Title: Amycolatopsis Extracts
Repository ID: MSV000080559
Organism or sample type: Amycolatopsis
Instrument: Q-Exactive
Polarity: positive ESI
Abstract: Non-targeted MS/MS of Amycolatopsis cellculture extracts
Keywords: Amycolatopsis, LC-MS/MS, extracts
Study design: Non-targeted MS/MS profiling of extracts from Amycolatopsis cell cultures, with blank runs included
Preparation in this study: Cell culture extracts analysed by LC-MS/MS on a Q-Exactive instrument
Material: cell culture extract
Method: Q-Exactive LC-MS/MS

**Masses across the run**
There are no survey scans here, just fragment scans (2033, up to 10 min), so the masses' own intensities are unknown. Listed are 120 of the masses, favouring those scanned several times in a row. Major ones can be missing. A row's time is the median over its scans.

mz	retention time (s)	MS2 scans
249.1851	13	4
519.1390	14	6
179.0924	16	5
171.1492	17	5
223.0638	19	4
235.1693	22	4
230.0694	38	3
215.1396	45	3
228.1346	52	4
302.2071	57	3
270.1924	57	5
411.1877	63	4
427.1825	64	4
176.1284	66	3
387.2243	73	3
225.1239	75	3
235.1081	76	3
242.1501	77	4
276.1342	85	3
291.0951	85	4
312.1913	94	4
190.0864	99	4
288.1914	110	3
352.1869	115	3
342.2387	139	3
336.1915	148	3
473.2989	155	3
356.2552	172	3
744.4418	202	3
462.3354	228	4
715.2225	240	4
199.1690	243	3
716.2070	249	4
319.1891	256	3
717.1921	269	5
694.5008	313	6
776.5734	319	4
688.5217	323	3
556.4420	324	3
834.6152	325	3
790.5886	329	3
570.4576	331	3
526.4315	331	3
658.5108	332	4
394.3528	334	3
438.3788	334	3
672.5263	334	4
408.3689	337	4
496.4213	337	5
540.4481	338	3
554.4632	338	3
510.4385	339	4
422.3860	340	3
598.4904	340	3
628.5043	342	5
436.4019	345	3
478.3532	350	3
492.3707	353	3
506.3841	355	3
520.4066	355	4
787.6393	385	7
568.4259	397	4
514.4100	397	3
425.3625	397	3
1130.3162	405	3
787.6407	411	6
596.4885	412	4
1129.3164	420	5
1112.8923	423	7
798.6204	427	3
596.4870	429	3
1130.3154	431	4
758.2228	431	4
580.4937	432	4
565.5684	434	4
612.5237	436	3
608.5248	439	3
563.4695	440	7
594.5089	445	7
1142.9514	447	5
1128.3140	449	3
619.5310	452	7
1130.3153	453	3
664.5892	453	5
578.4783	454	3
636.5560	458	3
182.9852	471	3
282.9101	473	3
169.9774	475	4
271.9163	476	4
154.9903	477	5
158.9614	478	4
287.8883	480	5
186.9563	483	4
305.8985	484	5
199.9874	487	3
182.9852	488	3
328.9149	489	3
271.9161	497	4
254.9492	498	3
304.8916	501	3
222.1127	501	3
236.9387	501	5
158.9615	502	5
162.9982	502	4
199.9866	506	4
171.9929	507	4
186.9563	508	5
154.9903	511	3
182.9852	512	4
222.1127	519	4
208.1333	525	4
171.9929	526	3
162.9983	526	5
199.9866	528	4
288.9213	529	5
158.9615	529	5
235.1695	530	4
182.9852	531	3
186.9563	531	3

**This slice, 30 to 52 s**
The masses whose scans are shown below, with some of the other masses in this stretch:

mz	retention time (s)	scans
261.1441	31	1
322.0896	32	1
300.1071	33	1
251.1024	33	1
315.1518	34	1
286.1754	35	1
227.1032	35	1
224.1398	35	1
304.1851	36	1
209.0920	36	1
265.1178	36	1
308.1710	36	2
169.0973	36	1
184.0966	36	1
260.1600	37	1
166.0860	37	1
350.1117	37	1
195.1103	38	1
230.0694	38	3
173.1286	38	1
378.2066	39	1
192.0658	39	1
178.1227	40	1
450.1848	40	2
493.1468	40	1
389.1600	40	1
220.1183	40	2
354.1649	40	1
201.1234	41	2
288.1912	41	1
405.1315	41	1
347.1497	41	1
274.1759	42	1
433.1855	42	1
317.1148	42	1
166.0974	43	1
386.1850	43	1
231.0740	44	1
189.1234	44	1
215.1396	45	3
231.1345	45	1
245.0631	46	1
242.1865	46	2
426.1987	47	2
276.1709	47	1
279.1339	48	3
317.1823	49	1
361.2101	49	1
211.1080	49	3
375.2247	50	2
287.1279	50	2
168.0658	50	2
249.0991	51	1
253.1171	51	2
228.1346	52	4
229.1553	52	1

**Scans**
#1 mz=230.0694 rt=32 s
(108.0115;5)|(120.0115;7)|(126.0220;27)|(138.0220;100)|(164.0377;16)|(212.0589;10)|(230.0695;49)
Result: C6H15NO6S, seen as [M+H]+. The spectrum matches TES, O=S(=O)(O)CCNC(CO)(CO)CO (MSI level 2). Compound class: Organic acids and derivatives > Organic sulfonic acids and derivatives.
Fragment ions:
  108.0115 C2H6NO2S+ (loss of C4H10O4)
  120.0115 C3H6NO2S+
  126.0220 C2H8NO3S+ (loss of C4H8O3)
  138.0220 C3H8NO3S+ (loss of C3H8O3)
  164.0377 C5H10NO3S+
  212.0589 C6H14NO5S+ (loss of H2O)
  230.0695 precursor

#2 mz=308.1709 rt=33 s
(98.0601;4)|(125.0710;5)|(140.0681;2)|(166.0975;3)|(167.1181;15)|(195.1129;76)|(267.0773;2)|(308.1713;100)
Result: Ion C14H22N5O3+, likely [M+H]+ of C14H21N5O3; structure open. (p = 0.80).
Fragment ions:
  98.0601 C5H8NO+
  125.0710 C6H9N2O+ (loss of C8H13N3O2)
  166.0975 C8H12N3O+ (loss of C6H10N2O2)
  167.1181 C9H15N2O+ (loss of C5H7N3O2)
  195.1129 C10H15N2O2+ (loss of C4H7N3O)
  308.1713 precursor

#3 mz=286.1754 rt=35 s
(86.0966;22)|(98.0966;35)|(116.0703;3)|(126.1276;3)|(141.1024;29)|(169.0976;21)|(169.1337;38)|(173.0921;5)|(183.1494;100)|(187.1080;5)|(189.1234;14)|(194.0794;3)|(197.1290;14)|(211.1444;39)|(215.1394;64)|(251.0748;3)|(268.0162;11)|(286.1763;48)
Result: Best ion formula, uncertain: C13H24N3O4+. (p = 0.51).
Fragment ions:
  86.0966 C5H12N+
  98.0966 C6H12N+ (loss of C7H12N2O4)
  141.1024 C7H13N2O+ (loss of C6H11NO3)
  169.0976 C8H13N2O2+ (loss of C5H11NO2)
  169.1337 C9H17N2O+ (loss of C4H7NO3)
  173.0921 C7H13N2O3+ (loss of C6H11NO)
  183.1494 C10H19N2O+ (loss of C3H5NO3)
  187.1080 C8H15N2O3+ (loss of C5H9NO)
  189.1234 C8H17N2O3+ (loss of C5H7NO)
  197.1290 C10H17N2O2+ (loss of C3H7NO2)
  211.1444 C11H19N2O2+ (loss of C2H5NO2)
  215.1394 C10H19N2O3+ (loss of C3H5NO)
  286.1763 precursor

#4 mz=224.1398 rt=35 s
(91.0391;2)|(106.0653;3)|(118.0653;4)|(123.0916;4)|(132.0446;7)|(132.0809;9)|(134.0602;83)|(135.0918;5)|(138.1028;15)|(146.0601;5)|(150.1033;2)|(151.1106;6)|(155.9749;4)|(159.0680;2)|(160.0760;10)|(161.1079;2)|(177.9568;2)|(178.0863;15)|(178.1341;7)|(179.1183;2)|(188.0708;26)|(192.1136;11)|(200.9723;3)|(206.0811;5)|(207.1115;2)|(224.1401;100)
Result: Best ion formula, uncertain: C11H18N3O2+. (p = 0.63).
Fragment ions:
  118.0653 C8H8N+ (loss of C3H10N2O2)
  123.0916 C7H11N2+ (loss of C4H7NO2)
  132.0446 C8H6NO+
  132.0809 C9H10N+ (loss of C2H8N2O2)
  134.0602 C8H8NO+ (loss of C3H10N2O)
  135.0918 C8H11N2+ (loss of C3H7NO2)
  138.1028 C7H12N3+ (loss of C4H6O2)
  146.0601 C9H8NO+
  160.0760 C10H10NO+
  178.0863 C10H12NO2+ (loss of CH6N2)
  178.1341 C10H16N3+ (loss of CH2O2)
  192.1136 C10H14N3O+ (loss of CH4O)
  224.1401 precursor

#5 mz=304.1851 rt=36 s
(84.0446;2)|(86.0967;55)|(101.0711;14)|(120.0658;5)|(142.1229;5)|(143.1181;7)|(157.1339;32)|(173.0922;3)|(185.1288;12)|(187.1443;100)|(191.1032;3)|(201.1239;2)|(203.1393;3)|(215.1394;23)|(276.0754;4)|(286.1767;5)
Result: Ion C13H26N3O5+, likely [M+H]+ of C13H25N3O5; structure open. (p = 0.99). Class: Polypeptides.
Fragment ions:
  86.0967 C5H12N+
  101.0711 C4H9N2O+
  120.0658 C4H10NO3+ (loss of C9H16N2O2)
  142.1229 C8H16NO+ (loss of C5H10N2O4)
  143.1181 C7H15N2O+ (loss of C6H11NO4)
  157.1339 C8H17N2O+ (loss of C5H9NO4)
  185.1288 C9H17N2O2+ (loss of C4H9NO3)
  187.1443 C9H19N2O2+ (loss of C4H7NO3)
  215.1394 C10H19N2O3+ (loss of C3H7NO2)
  286.1767 C13H24N3O4+ (loss of H2O)
Chance of each structure for C13H25N3O5 [M+H]+:
  Leu-Ala-Thr, CC(C)CC(N)C(=O)NC(C)C(=O)NC(C(=O)O)C(C)O, p=0.11
  something else, p=0.89

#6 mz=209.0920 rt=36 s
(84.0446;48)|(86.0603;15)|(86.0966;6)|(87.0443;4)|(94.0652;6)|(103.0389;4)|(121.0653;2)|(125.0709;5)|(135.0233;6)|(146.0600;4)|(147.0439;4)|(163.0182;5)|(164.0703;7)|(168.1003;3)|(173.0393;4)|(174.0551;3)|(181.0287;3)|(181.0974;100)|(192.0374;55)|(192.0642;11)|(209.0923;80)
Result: Likely Kynurenine, Nc1ccccc1C(=O)CC(N)C(=O)O (C10H12N2O3, [M+H]+). (p = 0.77).
Fragment ions:
  84.0446 C4H6NO+ (loss of C6H7NO2)
  86.0603 C4H8NO+ (loss of C6H5NO2)
  94.0652 C6H8N+ (loss of C4H5NO3)
  103.0389 C4H7O3+ (loss of C6H6N2)
  125.0709 C6H9N2O+ (loss of C4H4O2)
  147.0439 C9H7O2+ (loss of CH6N2O)
  164.0703 C9H10NO2+ (loss of CH3NO)
  181.0974 C9H13N2O2+ (loss of CO)
  209.0923 precursor
Chance of each structure for C10H12N2O3 [M+H]+:
  Kynurenine, Nc1ccccc1C(=O)CC(N)C(=O)O, p=0.77
  something else, p=0.23

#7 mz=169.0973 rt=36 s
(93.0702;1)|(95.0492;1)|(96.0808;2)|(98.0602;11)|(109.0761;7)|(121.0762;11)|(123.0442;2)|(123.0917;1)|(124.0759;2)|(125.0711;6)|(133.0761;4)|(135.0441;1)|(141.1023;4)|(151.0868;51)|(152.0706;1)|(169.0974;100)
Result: The ion is C8H13N2O2+. (p = 1.00). Class: Diazines.
Fragment ions:
  98.0602 C5H8NO+ (loss of C3H5NO)
  109.0761 C6H9N2+ (loss of C2H4O2)
  121.0762 C7H9N2+ (loss of CH4O2)
  123.0442 C7H7O2+ (loss of CH6N2)
  125.0711 C6H9N2O+ (loss of C2H4O)
  133.0761 C8H9N2+ (loss of 2 H2O)
  141.1023 C7H13N2O+ (loss of CO)
  151.0868 C8H11N2O+ (loss of H2O)
  169.0974 precursor

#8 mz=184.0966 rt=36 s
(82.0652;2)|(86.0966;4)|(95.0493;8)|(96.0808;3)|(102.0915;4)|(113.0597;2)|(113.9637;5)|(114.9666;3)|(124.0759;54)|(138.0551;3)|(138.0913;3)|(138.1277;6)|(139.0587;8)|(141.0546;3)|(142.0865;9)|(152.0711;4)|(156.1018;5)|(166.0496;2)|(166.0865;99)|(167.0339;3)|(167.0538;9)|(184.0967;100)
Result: The ion is C9H14NO3+. (p = 0.99).
Fragment ions:
  95.0493 C6H7O+ (loss of C3H7NO2)
  102.0915 C5H12NO+ (loss of C4H2O2)
  124.0759 C7H10NO+ (loss of C2H4O2)
  142.0865 C7H12NO2+ (loss of C2H2O)
  156.1018 C8H14NO2+ (loss of CO)
  166.0865 C9H12NO2+ (loss of H2O)
  184.0967 precursor

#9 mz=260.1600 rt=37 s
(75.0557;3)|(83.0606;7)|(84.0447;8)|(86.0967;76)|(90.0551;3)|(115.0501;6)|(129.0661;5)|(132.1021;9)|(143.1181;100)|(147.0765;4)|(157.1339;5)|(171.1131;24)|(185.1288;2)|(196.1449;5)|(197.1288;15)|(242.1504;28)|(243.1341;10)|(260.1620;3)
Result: Ion C11H22N3O4+, likely [M+H]+ of C11H21N3O4; structure open. (p = 0.97). Class: Carboxylic acids and derivatives.
Fragment ions:
  83.0606 C4H7N2+ (loss of C7H15NO4)
  84.0447 C4H6NO+ (loss of C7H16N2O3)
  86.0967 C5H12N+ (loss of C6H10N2O4)
  115.0501 C4H7N2O2+ (loss of C7H15NO2)
  129.0661 C5H9N2O2+ (loss of C6H13NO2)
  132.1021 C6H14NO2+ (loss of C5H8N2O2)
  143.1181 C7H15N2O+ (loss of C4H7NO3)
  157.1339 C8H17N2O+ (loss of C3H5NO3)
  171.1131 C8H15N2O2+ (loss of C3H7NO2)
  196.1449 C10H18N3O+ (loss of CH2O2 + H2O)
  197.1288 C10H17N2O2+ (loss of CH5NO2)
  242.1504 C11H20N3O3+ (loss of H2O)
  243.1341 C11H19N2O4+ (loss of NH3)
  260.1620 precursor
Chance of each structure for C11H21N3O4 [M+H]+:
  Gln-Ile, CCC(C)C(NC(=O)C(N)CCC(N)=O)C(=O)O, p=0.13
  Gln-Leu, CC(C)CC(NC(=O)C(N)CCC(N)=O)C(=O)O, p=0.04
  something else, p=0.83

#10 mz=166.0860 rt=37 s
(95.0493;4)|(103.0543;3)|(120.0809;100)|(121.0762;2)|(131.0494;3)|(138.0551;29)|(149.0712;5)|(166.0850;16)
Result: [M+H]+ of C9H11NO2. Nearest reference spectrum Phenylalanine, NC(Cc1ccccc1)C(=O)O; the fit is partial, so an isomer is as likely. Class: Organic acids and derivatives / Carboxylic acids and derivatives.
Fragment ions:
  103.0543 C8H7+ (loss of CH5NO2)
  120.0809 C8H10N+ (loss of CH2O2)
  131.0494 C9H7O+ (loss of H2O + NH3)
  166.0850 precursor

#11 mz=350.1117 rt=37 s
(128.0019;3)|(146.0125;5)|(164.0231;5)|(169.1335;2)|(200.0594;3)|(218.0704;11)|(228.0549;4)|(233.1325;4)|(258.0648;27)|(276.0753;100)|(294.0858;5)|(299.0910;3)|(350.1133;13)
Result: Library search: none. No formula scored well. Neutral losses: C5H8O4 to 218.0704.

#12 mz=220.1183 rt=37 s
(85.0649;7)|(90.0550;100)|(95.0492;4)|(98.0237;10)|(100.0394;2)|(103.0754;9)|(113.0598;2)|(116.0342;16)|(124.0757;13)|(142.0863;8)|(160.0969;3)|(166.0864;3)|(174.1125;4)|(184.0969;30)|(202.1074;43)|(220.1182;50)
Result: [M+H]+ of pantothenic acid (C9H17NO5); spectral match. CC(C)(CO)C(O)C(=O)NCCC(=O)O. Belongs to Organic oxygen compounds > Organooxygen compounds.
Fragment ions:
  85.0649 C5H9O+ (loss of C4H9NO4)
  90.0550 C3H8NO2+ (loss of C6H10O3)
  95.0492 C6H7O+
  98.0237 C4H4NO2+
  100.0394 C4H6NO2+ (loss of C5H12O3)
  103.0754 C5H11O2+ (loss of C4H7NO3)
  113.0598 C6H9O2+ (loss of C3H9NO3)
  116.0342 C4H6NO3+ (loss of C5H12O2)
  124.0757 C7H10NO+
  142.0863 C7H12NO2+ (loss of C2H6O3)
  160.0969 C7H14NO3+ (loss of C2H4O2)
  166.0864 C9H12NO2+ (loss of 3 H2O)
  174.1125 C8H16NO3+ (loss of CH2O2)
  184.0969 C9H14NO3+ (loss of 2 H2O)
  202.1074 C9H16NO4+ (loss of H2O)
  220.1182 precursor

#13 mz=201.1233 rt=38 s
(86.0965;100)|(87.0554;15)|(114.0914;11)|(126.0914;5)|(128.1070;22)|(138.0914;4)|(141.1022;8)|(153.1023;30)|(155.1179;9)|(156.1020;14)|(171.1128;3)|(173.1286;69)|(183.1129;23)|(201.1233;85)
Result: Ion C9H17N2O3+, likely [M+H]+ of C9H16N2O3; structure open. (p = 0.96). Class: Carboxylic acids and derivatives.
Fragment ions:
  86.0965 C5H12N+ (loss of C4H5NO3)
  87.0554 C3H7N2O+ (loss of C6H10O2)
  114.0914 C6H12NO+ (loss of C3H5NO2)
  126.0914 C7H12NO+ (loss of C2H5NO2)
  128.1070 C7H14NO+ (loss of C2H3NO2)
  138.0914 C8H12NO+ (loss of CH5NO2)
  141.1022 C7H13N2O+ (loss of C2H4O2)
  153.1023 C8H13N2O+ (loss of CH4O2)
  155.1179 C8H15N2O+ (loss of CH2O2)
  156.1020 C8H14NO2+ (loss of CH3NO)
  173.1286 C8H17N2O2+ (loss of CO)
  183.1129 C9H15N2O2+ (loss of H2O)
  201.1233 precursor

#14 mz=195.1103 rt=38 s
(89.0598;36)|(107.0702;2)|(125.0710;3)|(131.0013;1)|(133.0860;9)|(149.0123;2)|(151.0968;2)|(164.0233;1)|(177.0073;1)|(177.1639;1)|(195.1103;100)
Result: The ion is C8H16N2NaO2+. Another ion of the same compound would help confirm this. (p = 0.98).
Fragment ions:
  125.0710 C6H9N2O+
  195.1103 precursor

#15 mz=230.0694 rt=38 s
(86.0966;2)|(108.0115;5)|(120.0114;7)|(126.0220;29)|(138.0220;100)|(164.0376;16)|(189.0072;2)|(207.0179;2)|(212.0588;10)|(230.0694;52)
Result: TES, C6H15NO6S, [M+H]+, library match (level 2). SMILES O=S(=O)(O)CCNC(CO)(CO)CO No standard was run, so an isomer is possible. Belongs to Organic sulfonic acids and derivatives.
Fragment ions:
  108.0115 C2H6NO2S+ (loss of C4H10O4)
  120.0114 C3H6NO2S+
  126.0220 C2H8NO3S+ (loss of C4H8O3)
  138.0220 C3H8NO3S+ (loss of C3H8O3)
  164.0376 C5H10NO3S+
  212.0588 C6H14NO5S+ (loss of H2O)
  230.0694 precursor

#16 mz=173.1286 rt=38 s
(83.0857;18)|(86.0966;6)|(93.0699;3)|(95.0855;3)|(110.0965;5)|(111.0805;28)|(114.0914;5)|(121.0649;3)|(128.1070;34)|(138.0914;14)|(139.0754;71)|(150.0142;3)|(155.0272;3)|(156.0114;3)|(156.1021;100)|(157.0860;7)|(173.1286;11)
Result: The ion is C8H17N2O2+. (p = 1.00).
Fragment ions:
  83.0857 C6H11+ (loss of C2H6N2O2)
  86.0966 C5H12N+ (loss of C3H5NO2)
  110.0965 C7H12N+ (loss of CH5NO2)
  111.0805 C7H11O+ (loss of CH6N2O)
  114.0914 C6H12NO+ (loss of C2H5NO)
  128.1070 C7H14NO+ (loss of CH3NO)
  138.0914 C8H12NO+ (loss of H2O + NH3)
  156.1021 C8H14NO2+ (loss of NH3)
  173.1286 precursor

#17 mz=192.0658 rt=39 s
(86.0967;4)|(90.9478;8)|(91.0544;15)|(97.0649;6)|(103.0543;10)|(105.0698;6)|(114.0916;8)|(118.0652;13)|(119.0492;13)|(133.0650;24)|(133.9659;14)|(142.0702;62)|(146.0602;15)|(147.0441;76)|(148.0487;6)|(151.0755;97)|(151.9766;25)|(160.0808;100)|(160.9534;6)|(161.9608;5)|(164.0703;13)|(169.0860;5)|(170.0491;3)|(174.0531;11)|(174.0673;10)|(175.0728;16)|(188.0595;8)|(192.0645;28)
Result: Appears at about the same time as scan 6, and together they fit one molecule, C10H12N2O3, as [M+H]+ there and [M+H-NH3]+ here. The ion is then C10H10NO3+.

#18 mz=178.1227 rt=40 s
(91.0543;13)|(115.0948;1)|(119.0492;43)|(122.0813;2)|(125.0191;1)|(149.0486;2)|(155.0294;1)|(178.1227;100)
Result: The ion is C11H16NO+. (p = 1.00).
Fragment ions:
  91.0543 C7H7+ (loss of C4H9NO)
  119.0492 C8H7O+ (loss of C3H9N)
  178.1227 precursor
Chance of each structure for C11H16NO [M]+:
  [(E)-2-(4-hydroxyphenyl)ethenyl]-trimethylazanium, C[N+](C)(C)C=Cc1ccc(O)cc1, p=0.12
  trimethyl(phenacyl)azanium, C[N+](C)(C)CC(=O)c1ccccc1, p=0.10
  trimethyl-(4-methylbenzoyl)azanium, Cc1ccc(C(=O)[N+](C)(C)C)cc1, p=0.06
  (2-formylphenyl)methyl-trimethylazanium, C[N+](C)(C)Cc1ccccc1C=O, p=0.05
  something else, p=0.67

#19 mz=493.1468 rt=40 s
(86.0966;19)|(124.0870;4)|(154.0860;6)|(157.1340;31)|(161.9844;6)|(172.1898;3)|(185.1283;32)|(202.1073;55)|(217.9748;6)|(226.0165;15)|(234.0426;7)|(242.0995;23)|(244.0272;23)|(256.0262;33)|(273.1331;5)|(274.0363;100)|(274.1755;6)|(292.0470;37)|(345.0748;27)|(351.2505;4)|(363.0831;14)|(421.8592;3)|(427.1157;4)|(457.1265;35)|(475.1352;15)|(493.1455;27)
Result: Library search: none. No formula scored well. Neutral losses: H2O to 475.1352, 2 H2O to 457.1265. Fragments with one fitting formula: 157.1340 C8H17N2O+, 86.0966 C5H12N+. Possible markers: 86.0966 (leucine or isoleucine immonium).

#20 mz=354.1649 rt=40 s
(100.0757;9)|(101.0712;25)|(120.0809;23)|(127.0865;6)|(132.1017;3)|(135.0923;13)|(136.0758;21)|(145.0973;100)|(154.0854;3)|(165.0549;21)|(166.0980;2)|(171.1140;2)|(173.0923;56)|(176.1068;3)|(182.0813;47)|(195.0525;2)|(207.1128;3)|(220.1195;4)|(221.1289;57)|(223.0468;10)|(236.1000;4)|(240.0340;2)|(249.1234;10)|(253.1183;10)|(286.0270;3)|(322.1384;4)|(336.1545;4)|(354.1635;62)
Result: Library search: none. Candidate ion formulas, none certain: C16H24N3O6+ 0.37. Fragments with one fitting formula: 173.0923 C7H13N2O3+, 145.0973 C6H13N2O2+, 120.0809 C8H10N+, 101.0712 C4H9N2O+. Possible markers: 120.0809 (phenylalanine immonium).

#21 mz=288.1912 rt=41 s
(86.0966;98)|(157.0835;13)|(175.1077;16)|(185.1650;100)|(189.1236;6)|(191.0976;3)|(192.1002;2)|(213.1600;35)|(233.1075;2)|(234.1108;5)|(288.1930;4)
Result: Ion C13H26N3O4+, likely [M+H]+ of C13H25N3O4; structure open. (p = 0.98). Class: Polypeptides.
Fragment ions:
  86.0966 C5H12N+
  175.1077 C7H15N2O3+ (loss of C6H11NO)
  185.1650 C10H21N2O+ (loss of C3H5NO3)
  189.1236 C8H17N2O3+ (loss of C5H9NO)
  213.1600 C11H21N2O2+ (loss of C2H5NO2)
  288.1930 precursor

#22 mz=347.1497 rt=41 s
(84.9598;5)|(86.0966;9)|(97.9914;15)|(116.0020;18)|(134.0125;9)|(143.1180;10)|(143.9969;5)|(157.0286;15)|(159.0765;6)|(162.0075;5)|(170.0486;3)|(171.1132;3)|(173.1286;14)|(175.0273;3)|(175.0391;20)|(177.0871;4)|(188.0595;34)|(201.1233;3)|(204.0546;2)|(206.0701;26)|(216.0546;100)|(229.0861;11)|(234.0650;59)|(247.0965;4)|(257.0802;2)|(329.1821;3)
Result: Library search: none. Candidate ion formulas, none certain: C12H23N6O4S+ 0.28. Fragments with one fitting formula: 159.0765 C6H11N2O3+, 86.0966 C5H12N+.

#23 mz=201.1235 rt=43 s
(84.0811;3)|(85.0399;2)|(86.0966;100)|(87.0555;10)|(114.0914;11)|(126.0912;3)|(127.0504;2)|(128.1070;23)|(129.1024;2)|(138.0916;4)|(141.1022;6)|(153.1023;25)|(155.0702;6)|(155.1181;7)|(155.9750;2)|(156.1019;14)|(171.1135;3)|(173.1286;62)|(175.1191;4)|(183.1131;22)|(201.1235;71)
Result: The ion is C9H17N2O3+. (p = 1.00). Class: Carboxylic acids and derivatives.
Fragment ions:
  86.0966 C5H12N+ (loss of C4H5NO3)
  87.0555 C3H7N2O+ (loss of C6H10O2)
  114.0914 C6H12NO+ (loss of C3H5NO2)
  128.1070 C7H14NO+ (loss of C2H3NO2)
  138.0916 C8H12NO+ (loss of CH5NO2)
  141.1022 C7H13N2O+ (loss of C2H4O2)
  153.1023 C8H13N2O+ (loss of CH4O2)
  155.0702 C8H11O3+ (loss of CH6N2)
  155.1181 C8H15N2O+ (loss of CH2O2)
  156.1019 C8H14NO2+ (loss of CH3NO)
  173.1286 C8H17N2O2+ (loss of CO)
  183.1131 C9H15N2O2+ (loss of H2O)
  201.1235 precursor

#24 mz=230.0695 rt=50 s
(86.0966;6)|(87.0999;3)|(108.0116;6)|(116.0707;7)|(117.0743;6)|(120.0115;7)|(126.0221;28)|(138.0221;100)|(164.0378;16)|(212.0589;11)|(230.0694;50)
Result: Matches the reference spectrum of TES. Formula C6H15NO6S, ion [M+H]+, structure O=S(=O)(O)CCNC(CO)(CO)CO. Isomers are not excluded. (Organic sulfonic acids and derivatives).
Fragment ions:
  108.0116 C2H6NO2S+ (loss of C4H10O4)
  120.0115 C3H6NO2S+
  126.0221 C2H8NO3S+ (loss of C4H8O3)
  138.0221 C3H8NO3S+ (loss of C3H8O3)
  164.0378 C5H10NO3S+
  212.0589 C6H14NO5S+ (loss of H2O)
  230.0694 precursor

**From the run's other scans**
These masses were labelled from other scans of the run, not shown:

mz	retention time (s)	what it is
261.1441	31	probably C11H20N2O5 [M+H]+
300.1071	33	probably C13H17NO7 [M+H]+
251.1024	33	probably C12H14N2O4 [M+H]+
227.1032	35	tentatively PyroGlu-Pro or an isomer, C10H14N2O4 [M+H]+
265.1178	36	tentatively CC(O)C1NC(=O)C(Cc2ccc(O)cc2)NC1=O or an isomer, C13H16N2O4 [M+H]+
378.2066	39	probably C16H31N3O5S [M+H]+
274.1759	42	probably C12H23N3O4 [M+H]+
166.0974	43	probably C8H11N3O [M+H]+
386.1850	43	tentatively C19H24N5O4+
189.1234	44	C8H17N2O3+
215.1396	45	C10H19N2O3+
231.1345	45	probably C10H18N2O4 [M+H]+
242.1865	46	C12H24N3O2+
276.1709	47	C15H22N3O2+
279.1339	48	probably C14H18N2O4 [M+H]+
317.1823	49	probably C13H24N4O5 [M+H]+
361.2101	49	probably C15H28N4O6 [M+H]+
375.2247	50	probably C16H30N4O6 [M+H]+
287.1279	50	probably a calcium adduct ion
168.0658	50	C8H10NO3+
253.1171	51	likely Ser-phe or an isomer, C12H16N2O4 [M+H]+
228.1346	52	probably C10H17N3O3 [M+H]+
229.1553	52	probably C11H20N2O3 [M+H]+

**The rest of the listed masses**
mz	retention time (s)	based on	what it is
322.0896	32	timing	probably [M+Na]+ of the molecule that gives 300.1071 (C13H17NO7)
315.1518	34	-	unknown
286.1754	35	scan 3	tentatively C13H24N3O4+
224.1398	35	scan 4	tentatively C11H18N3O2+
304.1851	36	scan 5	probably C13H25N3O5 [M+H]+
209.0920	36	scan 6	likely Kynurenine, C10H12N2O3 [M+H]+
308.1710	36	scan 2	probably C14H21N5O3 [M+H]+
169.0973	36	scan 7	C8H13N2O2+
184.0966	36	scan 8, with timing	probably [M+H-2H2O]+ of the molecule that gives 220.1183 (putatively pantothenic acid)
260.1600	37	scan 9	probably C11H21N3O4 [M+H]+
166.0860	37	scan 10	tentatively Phenylalanine or an isomer, C9H11NO2 [M+H]+
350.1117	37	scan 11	unknown
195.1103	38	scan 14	probably C8H16N2NaO2+
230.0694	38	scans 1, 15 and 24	putatively TES, C6H15NO6S [M+H]+, usually a lab contaminant
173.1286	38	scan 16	C8H17N2O2+
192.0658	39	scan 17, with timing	probably [M+H-NH3]+ of the molecule that gives 209.0920 (likely Kynurenine)
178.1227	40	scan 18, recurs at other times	C11H16NO+ (perhaps background, or a peak's tail)
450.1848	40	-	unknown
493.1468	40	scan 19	unknown
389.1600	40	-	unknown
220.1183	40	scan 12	putatively pantothenic acid, C9H17NO5 [M+H]+
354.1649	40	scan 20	unknown
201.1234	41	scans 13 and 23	probably C9H16N2O3 [M+H]+
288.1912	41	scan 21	probably C13H25N3O4 [M+H]+
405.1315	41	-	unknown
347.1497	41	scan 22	unknown
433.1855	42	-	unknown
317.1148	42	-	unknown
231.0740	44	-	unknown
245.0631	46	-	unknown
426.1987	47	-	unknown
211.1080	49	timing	probably [M+H-NH3]+ of the molecule that gives 228.1346 (C10H17N3O3)
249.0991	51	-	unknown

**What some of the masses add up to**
- At 33 s, 2 masses probably come from one molecule, C13H17NO7: 300.1071 [M+H]+ and 322.0896 [M+Na]+.
- At 36 s, 2 masses probably come from one molecule, likely Kynurenine (C10H12N2O3): 209.0920 [M+H]+ and 192.0658 [M+H-NH3]+.
- At 40 s, 2 masses probably come from one molecule, putatively pantothenic acid (C9H17NO5): 220.1183 [M+H]+ and 184.0966 [M+H-2H2O]+.
- At 52 s, 2 masses probably come from one molecule, C10H17N3O3: 228.1346 [M+H]+ and 211.1080 [M+H-NH3]+.